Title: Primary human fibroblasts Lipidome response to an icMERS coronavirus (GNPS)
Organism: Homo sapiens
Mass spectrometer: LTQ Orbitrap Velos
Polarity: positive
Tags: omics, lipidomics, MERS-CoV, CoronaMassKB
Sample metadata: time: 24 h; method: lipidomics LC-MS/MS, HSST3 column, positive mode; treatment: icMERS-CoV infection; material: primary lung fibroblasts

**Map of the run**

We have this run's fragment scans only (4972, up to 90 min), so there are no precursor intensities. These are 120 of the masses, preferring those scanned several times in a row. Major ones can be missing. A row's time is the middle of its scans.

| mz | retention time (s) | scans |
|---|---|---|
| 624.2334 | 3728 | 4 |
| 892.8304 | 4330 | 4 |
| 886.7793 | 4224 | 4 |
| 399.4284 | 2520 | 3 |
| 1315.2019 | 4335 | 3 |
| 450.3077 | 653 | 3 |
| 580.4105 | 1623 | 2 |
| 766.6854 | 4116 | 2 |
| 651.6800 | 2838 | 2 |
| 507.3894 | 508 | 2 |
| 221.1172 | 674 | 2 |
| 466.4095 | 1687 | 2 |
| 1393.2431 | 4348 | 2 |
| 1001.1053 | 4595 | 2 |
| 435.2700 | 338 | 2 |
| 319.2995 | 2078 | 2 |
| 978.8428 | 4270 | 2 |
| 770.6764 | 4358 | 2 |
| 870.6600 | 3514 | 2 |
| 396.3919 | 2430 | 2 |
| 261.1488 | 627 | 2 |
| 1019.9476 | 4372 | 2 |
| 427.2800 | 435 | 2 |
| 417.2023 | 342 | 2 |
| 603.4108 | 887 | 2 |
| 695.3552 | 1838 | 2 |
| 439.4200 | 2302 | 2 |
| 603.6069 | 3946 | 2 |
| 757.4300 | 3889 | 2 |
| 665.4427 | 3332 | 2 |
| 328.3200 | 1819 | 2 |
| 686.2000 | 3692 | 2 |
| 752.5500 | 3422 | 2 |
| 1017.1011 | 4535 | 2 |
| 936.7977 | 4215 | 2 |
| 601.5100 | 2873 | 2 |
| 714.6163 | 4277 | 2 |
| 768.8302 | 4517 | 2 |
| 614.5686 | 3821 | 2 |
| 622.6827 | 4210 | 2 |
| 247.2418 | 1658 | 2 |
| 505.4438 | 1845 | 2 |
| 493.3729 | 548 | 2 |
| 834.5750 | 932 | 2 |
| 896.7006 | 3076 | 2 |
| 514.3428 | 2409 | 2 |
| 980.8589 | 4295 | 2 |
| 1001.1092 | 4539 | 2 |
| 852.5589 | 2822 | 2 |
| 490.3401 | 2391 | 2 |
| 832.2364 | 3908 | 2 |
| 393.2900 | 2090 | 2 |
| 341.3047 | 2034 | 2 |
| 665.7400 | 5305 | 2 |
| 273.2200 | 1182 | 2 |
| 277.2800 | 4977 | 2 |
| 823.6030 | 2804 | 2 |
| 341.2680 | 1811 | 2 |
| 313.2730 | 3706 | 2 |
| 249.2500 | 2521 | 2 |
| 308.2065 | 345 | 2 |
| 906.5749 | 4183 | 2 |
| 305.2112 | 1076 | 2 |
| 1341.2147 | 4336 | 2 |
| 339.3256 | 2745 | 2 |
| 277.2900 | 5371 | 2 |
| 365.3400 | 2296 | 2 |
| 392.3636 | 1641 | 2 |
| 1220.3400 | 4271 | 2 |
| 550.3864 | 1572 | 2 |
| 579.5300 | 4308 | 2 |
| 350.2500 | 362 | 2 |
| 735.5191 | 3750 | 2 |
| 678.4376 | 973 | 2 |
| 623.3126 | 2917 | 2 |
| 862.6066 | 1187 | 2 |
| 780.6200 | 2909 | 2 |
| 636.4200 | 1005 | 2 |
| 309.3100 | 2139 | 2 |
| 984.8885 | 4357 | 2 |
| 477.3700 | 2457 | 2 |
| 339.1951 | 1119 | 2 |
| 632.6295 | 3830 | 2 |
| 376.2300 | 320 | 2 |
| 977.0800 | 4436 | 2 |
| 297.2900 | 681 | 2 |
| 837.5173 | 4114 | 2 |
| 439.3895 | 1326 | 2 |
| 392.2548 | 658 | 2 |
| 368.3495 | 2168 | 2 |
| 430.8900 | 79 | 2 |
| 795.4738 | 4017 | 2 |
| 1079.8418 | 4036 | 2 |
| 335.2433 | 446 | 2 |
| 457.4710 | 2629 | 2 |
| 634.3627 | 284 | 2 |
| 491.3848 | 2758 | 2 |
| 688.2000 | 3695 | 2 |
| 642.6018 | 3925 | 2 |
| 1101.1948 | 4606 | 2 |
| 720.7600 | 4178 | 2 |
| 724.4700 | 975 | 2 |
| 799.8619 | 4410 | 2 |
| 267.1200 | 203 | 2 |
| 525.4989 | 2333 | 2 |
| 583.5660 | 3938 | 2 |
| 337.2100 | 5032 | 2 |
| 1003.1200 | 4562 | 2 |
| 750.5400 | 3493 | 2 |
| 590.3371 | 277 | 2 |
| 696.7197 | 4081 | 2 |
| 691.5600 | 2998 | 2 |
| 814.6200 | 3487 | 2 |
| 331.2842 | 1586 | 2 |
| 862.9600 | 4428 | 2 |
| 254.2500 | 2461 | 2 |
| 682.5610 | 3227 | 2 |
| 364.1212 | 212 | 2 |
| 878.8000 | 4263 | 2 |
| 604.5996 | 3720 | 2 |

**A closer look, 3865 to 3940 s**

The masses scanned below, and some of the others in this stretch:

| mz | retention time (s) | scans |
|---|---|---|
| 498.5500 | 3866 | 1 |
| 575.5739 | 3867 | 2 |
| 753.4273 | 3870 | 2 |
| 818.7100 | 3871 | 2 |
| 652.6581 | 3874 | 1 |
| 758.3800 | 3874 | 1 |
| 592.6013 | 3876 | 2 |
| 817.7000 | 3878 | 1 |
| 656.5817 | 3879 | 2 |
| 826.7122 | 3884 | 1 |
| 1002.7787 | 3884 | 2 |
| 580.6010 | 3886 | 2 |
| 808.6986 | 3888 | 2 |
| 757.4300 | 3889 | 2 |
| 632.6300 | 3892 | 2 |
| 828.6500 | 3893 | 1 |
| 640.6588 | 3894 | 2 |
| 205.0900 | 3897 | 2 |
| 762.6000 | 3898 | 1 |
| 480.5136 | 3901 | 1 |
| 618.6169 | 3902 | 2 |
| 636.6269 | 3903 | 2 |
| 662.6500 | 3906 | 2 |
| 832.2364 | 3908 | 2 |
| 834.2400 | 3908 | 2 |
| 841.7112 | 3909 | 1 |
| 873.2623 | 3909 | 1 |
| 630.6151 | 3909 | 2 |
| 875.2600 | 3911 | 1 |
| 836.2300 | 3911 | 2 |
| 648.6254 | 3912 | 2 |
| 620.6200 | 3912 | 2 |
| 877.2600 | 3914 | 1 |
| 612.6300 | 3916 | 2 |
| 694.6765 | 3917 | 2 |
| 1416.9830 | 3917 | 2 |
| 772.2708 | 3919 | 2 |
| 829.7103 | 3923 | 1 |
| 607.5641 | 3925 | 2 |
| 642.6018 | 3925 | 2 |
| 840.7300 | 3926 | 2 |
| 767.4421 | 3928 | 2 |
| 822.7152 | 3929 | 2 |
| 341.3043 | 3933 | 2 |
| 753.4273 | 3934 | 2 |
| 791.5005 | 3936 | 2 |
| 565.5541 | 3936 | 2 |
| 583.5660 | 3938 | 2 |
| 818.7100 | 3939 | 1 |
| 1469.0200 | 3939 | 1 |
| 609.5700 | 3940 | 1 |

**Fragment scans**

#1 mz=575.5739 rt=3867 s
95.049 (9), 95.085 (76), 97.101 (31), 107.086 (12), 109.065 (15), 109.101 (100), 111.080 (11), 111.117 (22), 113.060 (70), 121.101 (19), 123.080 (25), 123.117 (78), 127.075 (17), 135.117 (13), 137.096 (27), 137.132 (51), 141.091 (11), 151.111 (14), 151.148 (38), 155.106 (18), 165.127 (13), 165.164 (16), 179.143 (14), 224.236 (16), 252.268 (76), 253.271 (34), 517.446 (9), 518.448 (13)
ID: Ion formula probably C39H75O2+.
Peak assignments:
  95.049: C6H7O+
  95.085: C7H11+
  97.101: C7H13+
  107.086: C8H11+
  109.065: C7H9O+
  109.101: C8H13+
  111.080: C7H11O+
  111.117: C8H15+
  113.060: C6H9O2+
  121.101: C9H13+
  123.080: C8H11O+
  123.117: C9H15+
  127.075: C7H11O2+
  135.117: C10H15+
  137.096: C9H13O+
  137.132: C10H17+
  141.091: C8H13O2+
  151.111: C10H15O+
  151.148: C11H19+
  155.106: C9H15O2+
  165.127: C11H17O+
  165.164: C12H21+
  179.143: C12H19O+

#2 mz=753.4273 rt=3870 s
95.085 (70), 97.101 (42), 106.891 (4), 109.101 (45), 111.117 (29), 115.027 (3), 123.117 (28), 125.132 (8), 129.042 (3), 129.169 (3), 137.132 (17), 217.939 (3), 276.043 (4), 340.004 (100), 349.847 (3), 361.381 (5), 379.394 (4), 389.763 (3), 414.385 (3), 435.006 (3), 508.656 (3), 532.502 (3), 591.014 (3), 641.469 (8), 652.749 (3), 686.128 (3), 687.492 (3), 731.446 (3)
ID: By mass alone: 125.132 C9H17+, 111.117 C8H15+, 97.101 C7H13+.

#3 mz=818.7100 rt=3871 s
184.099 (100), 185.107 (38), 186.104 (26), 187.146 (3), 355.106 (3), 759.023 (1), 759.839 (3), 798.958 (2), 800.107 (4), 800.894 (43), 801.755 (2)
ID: Ion formula probably C46H97N3O6P+. This scan alone may not settle the call.
Peak assignments:
  185.107: C12H13N2+

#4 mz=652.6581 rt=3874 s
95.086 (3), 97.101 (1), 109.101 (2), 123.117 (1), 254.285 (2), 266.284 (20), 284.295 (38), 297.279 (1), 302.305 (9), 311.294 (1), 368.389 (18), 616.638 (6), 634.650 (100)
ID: Cer 42:0;O2, C42H85NO3, [M+H]+ (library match).
Peak assignments:
  95.086: C7H11+
  97.101: C7H13+
  109.101: C8H13+
  123.117: C9H15+
  254.285: C17H36N+
  266.284: C18H36N+
  284.295: C18H38NO+
  302.305: C18H40NO2+
  368.389: C24H50NO+
  616.638: C42H82NO+
  634.650: C42H84NO2+

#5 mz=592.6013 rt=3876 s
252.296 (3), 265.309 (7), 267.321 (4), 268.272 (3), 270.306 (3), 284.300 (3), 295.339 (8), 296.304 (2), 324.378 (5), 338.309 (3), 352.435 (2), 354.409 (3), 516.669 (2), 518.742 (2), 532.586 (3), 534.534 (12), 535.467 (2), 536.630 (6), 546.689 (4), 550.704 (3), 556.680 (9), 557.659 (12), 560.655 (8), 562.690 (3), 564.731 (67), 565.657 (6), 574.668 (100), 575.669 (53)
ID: Ion formula C39H78NO2+; adduct and structure open. This scan alone may not settle the call.

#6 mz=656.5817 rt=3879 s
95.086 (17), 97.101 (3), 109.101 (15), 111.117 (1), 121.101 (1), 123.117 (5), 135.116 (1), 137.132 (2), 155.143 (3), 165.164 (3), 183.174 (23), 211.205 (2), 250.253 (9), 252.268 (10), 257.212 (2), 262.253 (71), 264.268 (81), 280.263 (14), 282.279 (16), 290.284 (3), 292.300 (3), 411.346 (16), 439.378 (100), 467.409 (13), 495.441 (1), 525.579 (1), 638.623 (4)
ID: Ion formula C39H78NO6+; adduct and structure open. Likely class: Glycerolipids.
Peak assignments:
  95.086: C7H11+
  109.101: C8H13+
  123.117: C9H15+
  183.174: C12H23O+
  250.253: C17H32N+
  252.268: C17H34N+
  262.253: C18H32N+
  264.268: C18H34N+
  280.263: C18H34NO+
  282.279: C18H36NO+
  411.346: C25H47O4+
  439.378: C27H51O4+
  467.409: C29H55O4+

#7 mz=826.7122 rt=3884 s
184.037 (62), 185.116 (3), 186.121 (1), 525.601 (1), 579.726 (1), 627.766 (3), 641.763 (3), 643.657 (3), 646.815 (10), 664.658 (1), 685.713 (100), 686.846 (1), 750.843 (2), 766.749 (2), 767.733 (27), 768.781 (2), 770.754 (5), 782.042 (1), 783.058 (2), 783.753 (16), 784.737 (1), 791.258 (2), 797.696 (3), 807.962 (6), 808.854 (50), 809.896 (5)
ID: Ion formula probably C49H96NO8+. Another ion of the same compound would help confirm this.
Peak assignments:
  184.037: C11H6NO2+

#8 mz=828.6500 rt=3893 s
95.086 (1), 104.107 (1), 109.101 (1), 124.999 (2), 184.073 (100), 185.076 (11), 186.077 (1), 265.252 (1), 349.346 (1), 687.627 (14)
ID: Ion formula C47H91NO8P+; adduct and structure open. Likely class: Glycerophospholipids.
Peak assignments:
  184.073: C5H15NO4P+
  687.627: C45H83O4+

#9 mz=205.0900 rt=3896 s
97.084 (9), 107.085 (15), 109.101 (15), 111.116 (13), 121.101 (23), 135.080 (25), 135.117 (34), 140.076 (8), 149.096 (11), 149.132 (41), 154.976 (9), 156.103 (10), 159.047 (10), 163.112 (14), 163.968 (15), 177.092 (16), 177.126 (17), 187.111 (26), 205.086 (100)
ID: Neutral losses: C2H6O to 159.047. By mass alone: 111.116 C8H15+.

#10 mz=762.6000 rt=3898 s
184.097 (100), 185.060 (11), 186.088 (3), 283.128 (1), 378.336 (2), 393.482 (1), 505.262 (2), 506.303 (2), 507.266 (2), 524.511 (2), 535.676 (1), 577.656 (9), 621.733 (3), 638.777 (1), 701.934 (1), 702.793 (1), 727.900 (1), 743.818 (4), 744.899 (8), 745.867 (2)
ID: Tentatively the lipid PC 34:0 (C42H84NO8P, [M+H]+). This scan alone may not settle the call.
Peak assignments:
  184.097: C9H14NO3+
  185.060: C12H9O2+

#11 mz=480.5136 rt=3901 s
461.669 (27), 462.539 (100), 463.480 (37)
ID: Ion formula probably C32H66NO+. This scan alone may not settle the call.

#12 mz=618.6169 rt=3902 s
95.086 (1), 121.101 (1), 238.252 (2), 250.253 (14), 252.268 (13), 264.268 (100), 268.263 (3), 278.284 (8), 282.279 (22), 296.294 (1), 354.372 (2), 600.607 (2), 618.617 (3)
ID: Ion formula C41H80NO2+; adduct and structure open. Likely class: Sphingolipids.
Peak assignments:
  250.253: C17H32N+
  252.268: C17H34N+
  264.268: C18H34N+
  278.284: C19H36N+
  282.279: C18H36NO+
  618.617: C41H80NO2+ precursor

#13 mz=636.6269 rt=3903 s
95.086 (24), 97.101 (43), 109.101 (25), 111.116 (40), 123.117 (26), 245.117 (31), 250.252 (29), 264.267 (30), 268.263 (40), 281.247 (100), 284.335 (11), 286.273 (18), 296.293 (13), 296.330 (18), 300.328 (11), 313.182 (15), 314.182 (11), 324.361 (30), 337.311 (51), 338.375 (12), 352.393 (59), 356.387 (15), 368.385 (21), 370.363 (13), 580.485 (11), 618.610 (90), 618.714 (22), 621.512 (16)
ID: Likely the lipid Cer 41:1;O2 (C41H81NO3, [M+H]+).
Peak assignments:
  95.086: C7H11+
  97.101: C7H13+
  109.101: C8H13+
  111.116: C8H15+
  123.117: C9H15+
  250.252: C17H32N+
  264.267: C18H34N+
  268.263: C17H34NO+
  281.247: C18H33O2+
  286.273: C17H36NO2+
  296.293: C19H38NO+
  296.330: C20H42N+
  300.328: C19H42NO+
  324.361: C22H46N+
  337.311: C22H41O2+
  338.375: C23H48N+
  352.393: C24H50N+
  356.387: C23H50NO+
  368.385: C24H50NO+

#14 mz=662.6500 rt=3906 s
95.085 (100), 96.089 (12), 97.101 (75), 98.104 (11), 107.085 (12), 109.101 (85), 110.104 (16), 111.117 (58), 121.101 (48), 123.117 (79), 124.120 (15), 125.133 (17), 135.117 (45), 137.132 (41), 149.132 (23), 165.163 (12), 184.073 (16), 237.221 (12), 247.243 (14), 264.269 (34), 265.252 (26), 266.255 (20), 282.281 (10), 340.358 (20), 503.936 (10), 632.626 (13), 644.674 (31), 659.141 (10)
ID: [M+H]+ of Cer 43:2;O2, C43H83NO3.
Peak assignments:
  95.085: C7H11+
  97.101: C7H13+
  107.085: C8H11+
  109.101: C8H13+
  111.117: C8H15+
  121.101: C9H13+
  123.117: C9H15+
  125.133: C9H17+
  135.117: C10H15+
  137.132: C10H17+
  149.132: C11H17+
  165.163: C12H21+
  237.221: C16H29O+
  247.243: C18H31+
  264.269: C18H34N+
  265.252: C18H33O+
  282.281: C18H36NO+
  340.358: C22H46NO+

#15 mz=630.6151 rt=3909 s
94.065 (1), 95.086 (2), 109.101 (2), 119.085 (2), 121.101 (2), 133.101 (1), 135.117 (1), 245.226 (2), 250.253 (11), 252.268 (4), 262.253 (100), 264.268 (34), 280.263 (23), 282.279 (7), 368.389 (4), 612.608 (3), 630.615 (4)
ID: Lipid: Cer 42:2;O2 (C42H81NO3, [M+H-H2O]+).
Peak assignments:
  250.253: C17H32N+
  252.268: C17H34N+
  262.253: C18H32N+
  264.268: C18H34N+
  280.263: C18H34NO+
  282.279: C18H36NO+
  368.389: C24H50NO+
  630.615: C42H80NO2+ precursor

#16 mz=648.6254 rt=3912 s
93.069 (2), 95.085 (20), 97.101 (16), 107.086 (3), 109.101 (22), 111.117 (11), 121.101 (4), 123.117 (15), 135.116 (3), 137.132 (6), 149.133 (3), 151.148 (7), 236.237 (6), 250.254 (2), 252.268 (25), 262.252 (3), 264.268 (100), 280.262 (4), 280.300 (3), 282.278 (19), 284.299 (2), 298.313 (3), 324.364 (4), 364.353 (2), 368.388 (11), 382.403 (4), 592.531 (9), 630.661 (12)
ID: Elutes with scan 15, and together they fit one molecule, C42H81NO3, as [M+H-H2O]+ there and [M+H]+ here. Fragments are those of a ceramide. Mass fits Cer 18:1;O2/24:1, C42H81NO3, as [M+H]+.
Peak assignments:
  95.085: C7H11+
  97.101: C7H13+
  109.101: C8H13+
  111.117: C8H15+
  121.101: C9H13+
  123.117: C9H15+
  137.132: C10H17+
  151.148: C11H19+
  236.237: C16H30N+
  252.268: C17H34N+
  264.268: C18H34N+
  282.278: C18H36NO+
  368.388: C24H50NO+

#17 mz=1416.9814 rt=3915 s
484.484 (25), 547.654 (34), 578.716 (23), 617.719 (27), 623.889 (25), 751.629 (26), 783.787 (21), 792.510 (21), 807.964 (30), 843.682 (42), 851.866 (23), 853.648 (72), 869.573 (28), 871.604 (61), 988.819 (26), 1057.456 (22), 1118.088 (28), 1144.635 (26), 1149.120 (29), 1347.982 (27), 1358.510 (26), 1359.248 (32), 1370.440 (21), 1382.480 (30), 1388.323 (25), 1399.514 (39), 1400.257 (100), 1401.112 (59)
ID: Ion formula probably C77H144NO17P2+. This scan alone may not settle the call. Some main peaks are unassigned, so the spectrum may be mixed.

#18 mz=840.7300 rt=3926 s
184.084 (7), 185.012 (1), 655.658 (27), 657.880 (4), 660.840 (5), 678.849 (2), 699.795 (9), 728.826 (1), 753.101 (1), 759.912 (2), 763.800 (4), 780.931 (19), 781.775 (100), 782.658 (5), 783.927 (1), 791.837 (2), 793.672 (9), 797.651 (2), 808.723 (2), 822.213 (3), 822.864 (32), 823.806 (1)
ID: Ion formula probably C50H98NO8+. Another ion of the same compound would help confirm this. Some main peaks are unassigned, so the spectrum may be mixed.

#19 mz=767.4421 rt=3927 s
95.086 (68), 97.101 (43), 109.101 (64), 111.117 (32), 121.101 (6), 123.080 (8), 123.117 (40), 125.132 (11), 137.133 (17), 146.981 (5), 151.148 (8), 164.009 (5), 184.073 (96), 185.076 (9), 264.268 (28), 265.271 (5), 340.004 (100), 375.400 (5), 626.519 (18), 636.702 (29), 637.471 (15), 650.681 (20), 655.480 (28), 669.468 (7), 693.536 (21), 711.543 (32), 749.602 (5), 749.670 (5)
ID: By mass alone: 137.133 C10H17+, 125.132 C9H17+, 111.117 C8H15+, 97.101 C7H13+, 95.086 C7H11+.

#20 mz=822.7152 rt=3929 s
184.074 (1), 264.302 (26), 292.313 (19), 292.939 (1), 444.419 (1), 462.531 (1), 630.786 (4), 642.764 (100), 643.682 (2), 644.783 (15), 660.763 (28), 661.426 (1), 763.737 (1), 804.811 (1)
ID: Ion formula C50H96NO7+; adduct and structure open. This scan alone may not settle the call. Some main peaks are unassigned, so the spectrum may be mixed.

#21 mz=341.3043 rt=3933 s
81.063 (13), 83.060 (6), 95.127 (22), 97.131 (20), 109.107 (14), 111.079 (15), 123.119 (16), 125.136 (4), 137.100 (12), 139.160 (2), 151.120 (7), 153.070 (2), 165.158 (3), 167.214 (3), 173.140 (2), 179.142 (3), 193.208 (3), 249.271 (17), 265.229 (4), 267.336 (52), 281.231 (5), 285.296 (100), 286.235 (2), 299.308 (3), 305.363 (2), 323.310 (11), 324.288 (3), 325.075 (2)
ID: Ion formula C21H41O3+; adduct and structure open. This scan alone may not settle the call.

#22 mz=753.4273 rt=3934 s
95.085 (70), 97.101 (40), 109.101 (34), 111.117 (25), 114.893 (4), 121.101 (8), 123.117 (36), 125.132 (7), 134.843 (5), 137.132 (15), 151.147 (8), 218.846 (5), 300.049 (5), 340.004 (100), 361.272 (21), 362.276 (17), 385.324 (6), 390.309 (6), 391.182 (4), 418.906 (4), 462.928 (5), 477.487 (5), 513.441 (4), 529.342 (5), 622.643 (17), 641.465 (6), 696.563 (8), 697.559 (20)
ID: By mass alone: 125.132 C9H17+, 111.117 C8H15+, 97.101 C7H13+.

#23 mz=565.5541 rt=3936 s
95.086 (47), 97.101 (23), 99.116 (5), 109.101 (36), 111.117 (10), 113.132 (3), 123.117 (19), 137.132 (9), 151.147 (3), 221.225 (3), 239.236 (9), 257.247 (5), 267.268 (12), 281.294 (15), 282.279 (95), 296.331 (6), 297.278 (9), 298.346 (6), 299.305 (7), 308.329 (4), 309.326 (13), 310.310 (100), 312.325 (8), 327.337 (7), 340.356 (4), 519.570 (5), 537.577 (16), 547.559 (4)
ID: By mass alone: 111.117 C8H15+, 97.101 C7H13+.

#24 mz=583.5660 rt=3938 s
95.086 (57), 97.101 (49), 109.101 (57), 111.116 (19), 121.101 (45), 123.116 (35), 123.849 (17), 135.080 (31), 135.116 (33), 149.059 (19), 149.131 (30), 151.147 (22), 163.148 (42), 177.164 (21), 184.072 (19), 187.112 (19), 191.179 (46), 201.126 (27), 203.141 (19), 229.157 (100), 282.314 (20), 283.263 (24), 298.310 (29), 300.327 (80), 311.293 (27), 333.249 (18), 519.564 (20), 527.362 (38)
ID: By mass alone: 121.101 C9H13+, 111.116 C8H15+, 97.101 C7H13+, 95.086 C7H11+.

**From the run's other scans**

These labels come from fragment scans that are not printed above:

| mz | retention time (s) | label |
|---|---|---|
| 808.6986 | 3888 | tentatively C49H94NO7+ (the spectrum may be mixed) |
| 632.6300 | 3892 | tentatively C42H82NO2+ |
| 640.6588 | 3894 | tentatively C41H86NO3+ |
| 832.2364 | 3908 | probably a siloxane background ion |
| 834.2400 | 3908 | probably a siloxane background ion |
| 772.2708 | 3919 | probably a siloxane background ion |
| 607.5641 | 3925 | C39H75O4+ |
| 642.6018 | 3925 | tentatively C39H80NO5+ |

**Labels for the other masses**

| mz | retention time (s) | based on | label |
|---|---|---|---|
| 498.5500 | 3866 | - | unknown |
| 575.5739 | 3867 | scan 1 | tentatively C39H75O2+ |
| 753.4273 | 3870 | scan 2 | unknown |
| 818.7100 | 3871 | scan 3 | tentatively C46H97N3O6P+ |
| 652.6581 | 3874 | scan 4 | putatively Cer 42:0;O2, C42H85NO3 [M+H]+ |
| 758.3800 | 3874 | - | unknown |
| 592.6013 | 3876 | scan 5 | probably C39H78NO2+ |
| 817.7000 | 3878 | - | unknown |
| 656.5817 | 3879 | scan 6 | C39H78NO6+ |
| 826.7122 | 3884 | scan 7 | tentatively C49H96NO8+ |
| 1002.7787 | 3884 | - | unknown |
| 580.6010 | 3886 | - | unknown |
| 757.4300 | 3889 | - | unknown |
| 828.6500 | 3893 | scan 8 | C47H91NO8P+ |
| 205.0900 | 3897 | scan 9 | unknown |
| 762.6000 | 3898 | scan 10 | tentatively PC 34:0, C42H84NO8P [M+H]+ |
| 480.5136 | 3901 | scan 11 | tentatively C32H66NO+ |
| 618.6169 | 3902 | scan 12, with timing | probably [M+H-H2O]+ of the molecule that gives 636.6269 (likely Cer 41:1;O2) |
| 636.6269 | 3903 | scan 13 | likely Cer 41:1;O2, C41H81NO3 [M+H]+ |
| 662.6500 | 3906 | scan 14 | Cer 43:2;O2, C43H83NO3 [M+H]+ |
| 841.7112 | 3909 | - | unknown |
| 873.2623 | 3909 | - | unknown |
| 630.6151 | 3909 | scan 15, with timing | probably [M+H-H2O]+ of the molecule that gives 648.6254 (Cer 18:1;O2/24:1) |
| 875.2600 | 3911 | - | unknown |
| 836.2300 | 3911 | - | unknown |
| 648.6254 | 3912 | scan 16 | Cer 18:1;O2/24:1, C42H81NO3 [M+H]+ |
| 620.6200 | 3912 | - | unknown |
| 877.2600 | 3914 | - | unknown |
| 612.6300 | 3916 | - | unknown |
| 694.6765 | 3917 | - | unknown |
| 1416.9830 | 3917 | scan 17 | tentatively C77H144NO17P2+ (the spectrum may be mixed) |
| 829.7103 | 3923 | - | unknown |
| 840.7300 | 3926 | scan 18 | tentatively C50H98NO8+ (the spectrum may be mixed) |
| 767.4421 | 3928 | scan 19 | unknown |
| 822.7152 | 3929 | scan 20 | probably C50H96NO7+ (the spectrum may be mixed) |
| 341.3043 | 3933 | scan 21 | probably C21H41O3+ |
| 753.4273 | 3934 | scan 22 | unknown |
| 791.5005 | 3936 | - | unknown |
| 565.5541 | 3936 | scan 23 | unknown |
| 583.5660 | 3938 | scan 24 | unknown |
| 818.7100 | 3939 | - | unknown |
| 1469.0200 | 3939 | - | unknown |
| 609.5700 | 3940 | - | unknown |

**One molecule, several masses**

- At 3903 s, 2 masses probably come from one molecule, likely Cer 41:1;O2 (C41H81NO3): 636.6269 [M+H]+ and 618.6169 [M+H-H2O]+.
- At 3912 s, 2 masses probably come from one molecule, Cer 18:1;O2/24:1 (C42H81NO3): 648.6254 [M+H]+ and 630.6151 [M+H-H2O]+.